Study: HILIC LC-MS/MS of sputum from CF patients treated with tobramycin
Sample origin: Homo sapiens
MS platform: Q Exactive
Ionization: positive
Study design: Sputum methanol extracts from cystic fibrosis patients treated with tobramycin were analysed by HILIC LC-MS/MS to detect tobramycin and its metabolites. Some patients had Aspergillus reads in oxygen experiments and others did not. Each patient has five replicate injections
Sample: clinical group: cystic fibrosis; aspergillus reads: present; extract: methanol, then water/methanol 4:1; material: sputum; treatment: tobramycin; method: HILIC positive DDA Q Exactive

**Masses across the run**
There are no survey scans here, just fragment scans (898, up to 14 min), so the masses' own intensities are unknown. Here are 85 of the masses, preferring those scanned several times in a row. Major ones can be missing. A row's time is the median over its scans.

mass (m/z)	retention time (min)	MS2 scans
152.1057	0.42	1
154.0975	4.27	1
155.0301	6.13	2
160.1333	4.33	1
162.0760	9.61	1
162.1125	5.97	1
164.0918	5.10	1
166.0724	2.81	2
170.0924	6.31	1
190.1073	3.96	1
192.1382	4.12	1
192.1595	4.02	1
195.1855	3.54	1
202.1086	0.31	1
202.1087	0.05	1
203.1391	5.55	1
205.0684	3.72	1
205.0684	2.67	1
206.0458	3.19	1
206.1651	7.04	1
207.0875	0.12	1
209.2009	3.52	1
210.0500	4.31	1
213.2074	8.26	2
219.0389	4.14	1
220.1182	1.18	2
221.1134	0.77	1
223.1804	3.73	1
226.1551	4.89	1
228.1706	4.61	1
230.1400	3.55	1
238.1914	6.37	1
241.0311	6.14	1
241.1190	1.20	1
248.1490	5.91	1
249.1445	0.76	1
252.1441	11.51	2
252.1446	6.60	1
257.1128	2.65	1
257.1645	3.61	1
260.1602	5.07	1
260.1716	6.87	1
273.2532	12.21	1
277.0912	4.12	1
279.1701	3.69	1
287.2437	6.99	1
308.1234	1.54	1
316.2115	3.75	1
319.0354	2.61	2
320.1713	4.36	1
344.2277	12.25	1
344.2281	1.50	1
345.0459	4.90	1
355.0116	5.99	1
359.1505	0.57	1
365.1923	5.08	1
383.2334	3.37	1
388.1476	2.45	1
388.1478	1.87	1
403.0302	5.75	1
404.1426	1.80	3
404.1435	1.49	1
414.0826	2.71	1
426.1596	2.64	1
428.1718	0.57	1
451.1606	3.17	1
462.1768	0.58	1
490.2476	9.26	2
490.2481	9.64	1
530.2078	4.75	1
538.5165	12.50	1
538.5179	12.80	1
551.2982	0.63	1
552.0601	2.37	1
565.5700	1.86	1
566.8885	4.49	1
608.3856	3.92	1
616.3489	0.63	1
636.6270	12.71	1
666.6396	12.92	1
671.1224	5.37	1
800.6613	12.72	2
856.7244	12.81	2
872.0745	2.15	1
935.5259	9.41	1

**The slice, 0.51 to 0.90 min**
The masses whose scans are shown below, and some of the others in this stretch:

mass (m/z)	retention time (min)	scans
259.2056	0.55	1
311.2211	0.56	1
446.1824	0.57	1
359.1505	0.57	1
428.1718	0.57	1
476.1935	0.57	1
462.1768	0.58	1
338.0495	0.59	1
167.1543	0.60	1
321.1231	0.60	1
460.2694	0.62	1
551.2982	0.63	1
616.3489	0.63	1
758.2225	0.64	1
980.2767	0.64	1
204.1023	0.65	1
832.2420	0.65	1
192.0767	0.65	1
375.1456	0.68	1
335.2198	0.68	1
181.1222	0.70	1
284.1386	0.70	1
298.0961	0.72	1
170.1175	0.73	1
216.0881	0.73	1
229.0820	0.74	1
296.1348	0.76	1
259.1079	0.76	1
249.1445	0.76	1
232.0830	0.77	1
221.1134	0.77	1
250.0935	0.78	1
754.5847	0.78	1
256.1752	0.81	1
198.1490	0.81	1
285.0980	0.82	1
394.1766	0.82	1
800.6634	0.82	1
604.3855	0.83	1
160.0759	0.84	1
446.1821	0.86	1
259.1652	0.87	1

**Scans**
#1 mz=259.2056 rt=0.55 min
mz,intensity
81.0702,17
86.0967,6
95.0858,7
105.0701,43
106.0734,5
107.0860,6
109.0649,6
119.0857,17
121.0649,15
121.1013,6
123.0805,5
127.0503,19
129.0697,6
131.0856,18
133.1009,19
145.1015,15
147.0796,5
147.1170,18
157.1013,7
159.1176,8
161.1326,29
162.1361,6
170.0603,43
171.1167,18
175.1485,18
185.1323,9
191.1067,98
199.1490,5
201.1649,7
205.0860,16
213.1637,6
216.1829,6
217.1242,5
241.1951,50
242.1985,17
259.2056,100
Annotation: Ion formula C18H27O+; adduct and structure open. Confidence 1.00.
Peaks: 259.2056: precursor | 241.1951: C18H25+ loss of H2O | 213.1637: C16H21+ loss of C2H6O | 199.1490: C15H19+ loss of C3H8O | 185.1323: C14H17+ loss of C4H10O | 175.1485: C13H19+ loss of C5H8O | 171.1167: C13H15+ loss of C5H12O | 161.1326: C12H17+ loss of C6H10O | 159.1176: C12H15+ loss of C6H12O | 157.1013: C12H13+ loss of C6H14O | 147.1170: C11H15+ loss of C7H12O | 147.0796: C10H11O+ loss of C8H16 | 145.1015: C11H13+ loss of C7H14O | 133.1009: C10H13+ loss of C8H14O | 131.0856: C10H11+ loss of C8H16O | 129.0697: C10H9+ loss of C8H18O | 123.0805: C8H11O+ loss of C10H16 | 121.1013: C9H13+ loss of C9H14O | 121.0649: C8H9O+ loss of C10H18 | 119.0857: C9H11+ loss of C9H16O | 109.0649: C7H9O+ loss of C11H18 | 107.0860: C8H11+ loss of C10H16O | 105.0701: C8H9+ loss of C10H18O | 95.0858: C7H11+ loss of C11H16O | 81.0702: C6H9+ loss of C12H18O

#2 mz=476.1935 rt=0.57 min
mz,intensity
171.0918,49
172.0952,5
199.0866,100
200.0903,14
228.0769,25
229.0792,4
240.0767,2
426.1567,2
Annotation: Tentatively Fumiquinazoline E, COC1(C)N=C(O)C(CC2(O)c3ccccc3N3C(=O)C(C)NC32)n2c1nc1ccccc1c2=O (C25H25N5O5, [M+H]+). Confidence 0.70. Likely class: Diazanaphthalenes.
Ranked candidates for C25H25N5O5 [M+H]+: Fumiquinazoline E, COC1(C)N=C(O)C(CC2(O)c3ccccc3N3C(=O)C(C)NC32)n2c1nc1ccccc1c2=O: 0.70 | something else: 0.30
Peaks: 228.0769: C12H10N3O2+ | 199.0866: C12H11N2O+ | 171.0918: C11H11N2+

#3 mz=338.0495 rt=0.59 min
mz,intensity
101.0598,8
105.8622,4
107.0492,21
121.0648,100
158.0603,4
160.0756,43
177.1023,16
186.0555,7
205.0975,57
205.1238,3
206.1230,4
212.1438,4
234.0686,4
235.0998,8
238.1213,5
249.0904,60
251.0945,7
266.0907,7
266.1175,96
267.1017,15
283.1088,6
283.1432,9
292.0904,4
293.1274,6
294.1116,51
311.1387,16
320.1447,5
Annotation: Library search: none. Formula: undetermined. Low-mass fragments fit 121.0648 C8H9O+, 107.0492 C7H7O+, 101.0598 C5H9O2+.

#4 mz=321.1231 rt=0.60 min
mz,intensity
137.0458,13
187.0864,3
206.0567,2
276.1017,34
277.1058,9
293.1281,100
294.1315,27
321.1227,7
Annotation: Best ion formula, uncertain: C19H17N2O3+. Confidence 0.51.
Peaks: 321.1227: precursor | 293.1281: C18H17N2O2+ loss of CO | 276.1017: C18H14NO2+ loss of CH3NO

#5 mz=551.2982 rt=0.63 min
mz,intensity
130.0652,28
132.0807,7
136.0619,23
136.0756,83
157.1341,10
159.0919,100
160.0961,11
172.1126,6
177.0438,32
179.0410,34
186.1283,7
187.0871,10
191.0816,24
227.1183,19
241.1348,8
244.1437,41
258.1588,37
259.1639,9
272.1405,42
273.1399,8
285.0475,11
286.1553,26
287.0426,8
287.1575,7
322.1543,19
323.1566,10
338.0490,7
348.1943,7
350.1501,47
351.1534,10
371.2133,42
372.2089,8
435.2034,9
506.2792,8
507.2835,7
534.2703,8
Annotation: C29H39N6O5+; most likely C29H38N6O5 as [M+H]+. No structure assigned. Confidence 0.79. Likely class: Carboxylic acids and derivatives.
Peaks: 534.2703: C29H36N5O5+ loss of NH3 | 435.2034: C24H27N4O4+ loss of C5H12N2O | 350.1501: C20H20N3O3+ | 322.1543: C19H20N3O2+ | 286.1553: C16H20N3O2+ | 272.1405: C17H20O3+• | 258.1588: C13H18N6+• | 244.1437: C14H18N3O+ | 227.1183: C14H15N2O+ | 191.0816: C10H11N2O2+ | 187.0871: C11H11N2O+ | 186.1283: C13H16N+ | 172.1126: C12H14N+ | 159.0919: C10H11N2+ | 157.1341: C8H17N2O+ | 136.0756: C8H10NO+ | 136.0619: C5H6N5+ | 132.0807: C9H10N+ | 130.0652: C9H8N+

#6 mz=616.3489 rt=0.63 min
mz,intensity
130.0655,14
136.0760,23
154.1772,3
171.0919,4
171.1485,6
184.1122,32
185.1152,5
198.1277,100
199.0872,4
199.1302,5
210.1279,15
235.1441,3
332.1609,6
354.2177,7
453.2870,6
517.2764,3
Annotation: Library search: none. Formula: undetermined. Low-mass fragments fit 136.0760 C8H10NO+, 130.0655 C9H8N+. Commonly read as 136.0760 (tyrosine immonium), though other structures fit.

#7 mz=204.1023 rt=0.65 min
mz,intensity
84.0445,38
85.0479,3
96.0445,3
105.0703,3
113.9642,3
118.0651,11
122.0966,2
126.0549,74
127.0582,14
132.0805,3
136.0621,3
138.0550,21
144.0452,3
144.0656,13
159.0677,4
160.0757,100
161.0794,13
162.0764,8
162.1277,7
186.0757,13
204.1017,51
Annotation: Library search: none. Candidate ion formulas, none certain: C12H14NO2+ 0.57. Assuming C12H14NO2+: fragments: 160.0757 C10H10NO+, 138.0550 C7H8NO2+, 126.0549 C6H8NO2+, 118.0651 C8H8N+, 84.0445 C4H6NO+. Precursor loses C6H6 to 126.0549.

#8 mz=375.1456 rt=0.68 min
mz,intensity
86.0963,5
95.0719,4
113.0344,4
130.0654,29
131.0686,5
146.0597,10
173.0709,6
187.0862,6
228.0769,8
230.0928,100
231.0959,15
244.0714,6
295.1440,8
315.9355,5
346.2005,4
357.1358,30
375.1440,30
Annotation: C21H19N4O3+; most likely C21H18N4O3 as [M+H]+. No structure assigned. Confidence 0.87.
Peaks: 375.1440: precursor | 357.1358: C21H17N4O2+ loss of H2O | 244.0714: C12H10N3O3+ loss of C9H9N | 230.0928: C12H12N3O2+ loss of C9H7NO | 228.0769: C12H10N3O2+ loss of C9H9NO | 187.0862: C11H11N2O+ loss of C10H8N2O2 | 173.0709: C10H9N2O+ | 146.0597: C9H8NO+ | 130.0654: C9H8N+

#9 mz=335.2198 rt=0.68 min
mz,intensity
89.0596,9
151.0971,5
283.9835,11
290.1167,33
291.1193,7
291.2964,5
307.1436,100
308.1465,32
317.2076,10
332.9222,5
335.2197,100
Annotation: Best ion formula, uncertain: C18H32NaO4+. This ion alone may not settle the call. Some main peaks are unassigned, so the spectrum may be mixed.

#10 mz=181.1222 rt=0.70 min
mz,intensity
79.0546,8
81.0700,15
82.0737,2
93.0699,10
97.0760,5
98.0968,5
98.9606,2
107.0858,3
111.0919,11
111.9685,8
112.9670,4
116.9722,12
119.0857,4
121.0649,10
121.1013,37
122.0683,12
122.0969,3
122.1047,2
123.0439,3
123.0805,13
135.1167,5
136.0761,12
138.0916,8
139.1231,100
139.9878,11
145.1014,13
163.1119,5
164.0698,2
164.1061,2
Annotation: Ion formula C11H17O2+; adduct and structure open. Some main peaks are unassigned, so the spectrum may be mixed.

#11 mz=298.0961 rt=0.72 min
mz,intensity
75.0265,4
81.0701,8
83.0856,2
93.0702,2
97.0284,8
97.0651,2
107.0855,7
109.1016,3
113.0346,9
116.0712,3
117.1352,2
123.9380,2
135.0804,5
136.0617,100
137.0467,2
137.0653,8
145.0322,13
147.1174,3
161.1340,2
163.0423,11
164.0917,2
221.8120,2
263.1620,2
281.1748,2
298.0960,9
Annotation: [M+H]+ of C11H15N5O3S, probably 5'-methylthioadenosine, CSCC1OC(n2cnc3c(N)ncnc32)C(O)C1O. Confidence 0.90. Likely class: 5'-deoxyribonucleosides.
Ranked candidates for C11H15N5O3S [M+H]+: 5'-methylthioadenosine, CSCC1OC(n2cnc3c(N)ncnc32)C(O)C1O: 0.90 | something else: 0.10
Peaks: 298.0960: precursor | 163.0423: C6H11O3S+ loss of C5H5N5 | 145.0322: C6H9O2S+ loss of C5H7N5O | 136.0617: C5H6N5+ protonated adenine | 113.0346: C4H5N2O2+ loss of C7H11N3OS | 107.0855: C8H11+ loss of C3H5N5O3S | 97.0284: C5H5O2+ | 81.0701: C6H9+

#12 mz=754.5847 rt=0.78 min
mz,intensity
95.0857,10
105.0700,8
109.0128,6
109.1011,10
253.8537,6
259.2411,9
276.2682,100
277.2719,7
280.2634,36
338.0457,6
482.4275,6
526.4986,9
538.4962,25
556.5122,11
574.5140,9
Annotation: C43H80NO9+; most likely C43H79NO9 as [M+H]+. No structure assigned. Confidence 0.85.
Peaks: 526.4986: C36H64NO+ | 280.2634: C18H34NO+ | 276.2682: C19H34N+ | 259.2411: C19H31+ | 109.1011: C8H13+ | 109.0128: C2H5O5+ | 105.0700: C8H9+ | 95.0857: C7H11+

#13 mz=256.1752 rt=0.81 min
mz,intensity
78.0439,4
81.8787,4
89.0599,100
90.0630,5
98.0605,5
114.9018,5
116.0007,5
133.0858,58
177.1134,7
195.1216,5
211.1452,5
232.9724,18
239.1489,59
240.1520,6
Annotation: Tentatively pentaethylene glycol, OCCOCCOCCOCCOCCO (C10H22O6, [M+NH4]+). Confidence 0.51. Likely class: Organooxygen compounds.
Ranked candidates for C10H22O6 [M+NH4]+: pentaethylene glycol, OCCOCCOCCOCCOCCO: 0.51 | something else: 0.49
Peaks: 239.1489: C10H23O6+ loss of NH3 | 133.0858: C6H13O3+ | 89.0599: C4H9O2+

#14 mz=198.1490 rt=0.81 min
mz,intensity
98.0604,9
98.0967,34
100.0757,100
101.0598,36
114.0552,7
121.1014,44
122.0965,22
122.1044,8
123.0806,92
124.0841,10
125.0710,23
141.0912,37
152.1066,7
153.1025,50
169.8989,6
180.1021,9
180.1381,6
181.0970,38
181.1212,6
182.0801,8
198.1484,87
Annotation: C11H20NO2+; most likely C11H19NO2 as [M+H]+. No structure assigned. Confidence 0.71.
Peaks: 198.1484: precursor | 180.1381: C11H18NO+ loss of H2O | 152.1066: C9H14NO+ loss of C2H6O | 141.0912: C8H13O2+ loss of C3H7N | 123.0806: C8H11O+ loss of C3H9NO | 122.0965: C8H12N+ loss of C3H8O2 | 121.1014: C9H13+ loss of C2H7NO2 | 114.0552: C5H8NO2+ loss of C6H12 | 101.0598: C5H9O2+ loss of C6H11N | 100.0757: C5H10NO+ loss of C6H10O | 98.0967: C6H12N+ loss of C5H8O2 | 98.0604: C5H8NO+ loss of C6H12O

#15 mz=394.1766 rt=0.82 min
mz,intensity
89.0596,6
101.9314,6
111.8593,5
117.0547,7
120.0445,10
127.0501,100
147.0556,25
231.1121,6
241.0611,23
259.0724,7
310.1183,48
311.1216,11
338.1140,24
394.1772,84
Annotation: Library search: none. Candidate ion formulas, none certain: C22H24N3O4+ 0.75. If right, neutral C22H23N3O4, [M+H]+. Assuming C22H24N3O4+: peaks explained: 338.1140 C18H16N3O4+, 310.1183 C17H16N3O3+, 259.0724 C13H11N2O4+, 241.0611 C13H9N2O3+, 231.1121 C13H15N2O2+, 147.0556 C8H7N2O+, 127.0501 C5H7N2O2+, 120.0445 C7H6NO+, 117.0547 C5H9O3+. Precursor loses C4H8 to 338.1140.

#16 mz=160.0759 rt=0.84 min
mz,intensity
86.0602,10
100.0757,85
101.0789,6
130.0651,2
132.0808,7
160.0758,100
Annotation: Ion formula C10H10NO+; adduct and structure open.

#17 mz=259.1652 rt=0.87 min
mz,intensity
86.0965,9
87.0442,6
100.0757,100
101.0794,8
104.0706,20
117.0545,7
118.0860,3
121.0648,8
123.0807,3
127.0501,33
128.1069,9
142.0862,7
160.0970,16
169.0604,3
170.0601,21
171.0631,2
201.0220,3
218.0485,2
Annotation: C12H23N2O4+; most likely C12H22N2O4 as [M+H]+. No structure assigned. Confidence 0.90.
Peaks: 160.0970: C7H14NO3+ loss of C5H9NO | 142.0862: C7H12NO2+ loss of C5H11NO2 | 128.1069: C7H14NO+ loss of C5H9NO3 | 127.0501: C5H7N2O2+ loss of C7H16O2 | 121.0648: C8H9O+ | 117.0545: C5H9O3+ loss of C7H14N2O | 104.0706: C4H10NO2+ loss of C8H13NO2 | 100.0757: C5H10NO+ loss of C7H13NO3 | 87.0442: C4H7O2+ loss of C8H16N2O2 | 86.0965: C5H12N+ loss of C7H11NO4

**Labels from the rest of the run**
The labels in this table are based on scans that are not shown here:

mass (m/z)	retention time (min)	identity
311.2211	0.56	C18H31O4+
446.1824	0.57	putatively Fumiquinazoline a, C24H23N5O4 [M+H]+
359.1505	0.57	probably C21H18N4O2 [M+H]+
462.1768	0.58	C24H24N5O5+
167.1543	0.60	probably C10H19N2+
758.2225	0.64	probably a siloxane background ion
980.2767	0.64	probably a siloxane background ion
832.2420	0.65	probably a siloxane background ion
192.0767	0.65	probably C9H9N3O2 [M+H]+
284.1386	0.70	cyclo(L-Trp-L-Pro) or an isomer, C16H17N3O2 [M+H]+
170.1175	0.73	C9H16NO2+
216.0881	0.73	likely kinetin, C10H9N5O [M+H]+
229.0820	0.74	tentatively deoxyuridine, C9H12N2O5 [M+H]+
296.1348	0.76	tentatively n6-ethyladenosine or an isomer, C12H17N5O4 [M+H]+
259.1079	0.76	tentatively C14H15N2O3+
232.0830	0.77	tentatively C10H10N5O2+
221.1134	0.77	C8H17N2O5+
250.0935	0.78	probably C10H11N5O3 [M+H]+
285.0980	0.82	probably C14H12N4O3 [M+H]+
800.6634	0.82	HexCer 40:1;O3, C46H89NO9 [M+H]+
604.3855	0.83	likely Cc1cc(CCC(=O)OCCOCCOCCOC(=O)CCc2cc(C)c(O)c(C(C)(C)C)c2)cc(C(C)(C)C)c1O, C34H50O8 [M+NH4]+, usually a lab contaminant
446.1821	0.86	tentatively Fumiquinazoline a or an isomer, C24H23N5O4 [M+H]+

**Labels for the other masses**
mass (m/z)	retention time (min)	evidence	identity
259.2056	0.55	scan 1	C18H27O+
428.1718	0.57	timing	probably [M+H-H2O]+ of the molecule that gives 446.1824 (putatively Fumiquinazoline a)
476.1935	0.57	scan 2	tentatively Fumiquinazoline E, C25H25N5O5 [M+H]+
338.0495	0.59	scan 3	unknown
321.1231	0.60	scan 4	tentatively C19H17N2O3+
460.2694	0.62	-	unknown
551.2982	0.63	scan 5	probably C29H38N6O5 [M+H]+
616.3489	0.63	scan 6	unknown
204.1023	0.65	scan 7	unknown
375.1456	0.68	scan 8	probably C21H18N4O3 [M+H]+
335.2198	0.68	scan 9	tentatively C18H32NaO4+ (the spectrum may be mixed)
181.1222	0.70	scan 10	probably C11H17O2+ (the spectrum may be mixed)
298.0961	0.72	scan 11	likely 5'-methylthioadenosine, C11H15N5O3S [M+H]+
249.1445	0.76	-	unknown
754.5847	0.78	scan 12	probably C43H79NO9 [M+H]+
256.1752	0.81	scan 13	tentatively pentaethylene glycol, C10H22O6 [M+NH4]+, usually a lab contaminant
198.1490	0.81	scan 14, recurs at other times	probably C11H19NO2 [M+H]+ (perhaps background, or a peak's tail)
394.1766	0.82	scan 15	unknown
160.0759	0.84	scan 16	probably C10H10NO+
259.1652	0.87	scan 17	probably C12H22N2O4 [M+H]+

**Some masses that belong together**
- At 0.57 min, 2 masses probably come from one molecule, putatively Fumiquinazoline a (C24H23N5O4): 446.1824 [M+H]+ and 428.1718 [M+H-H2O]+.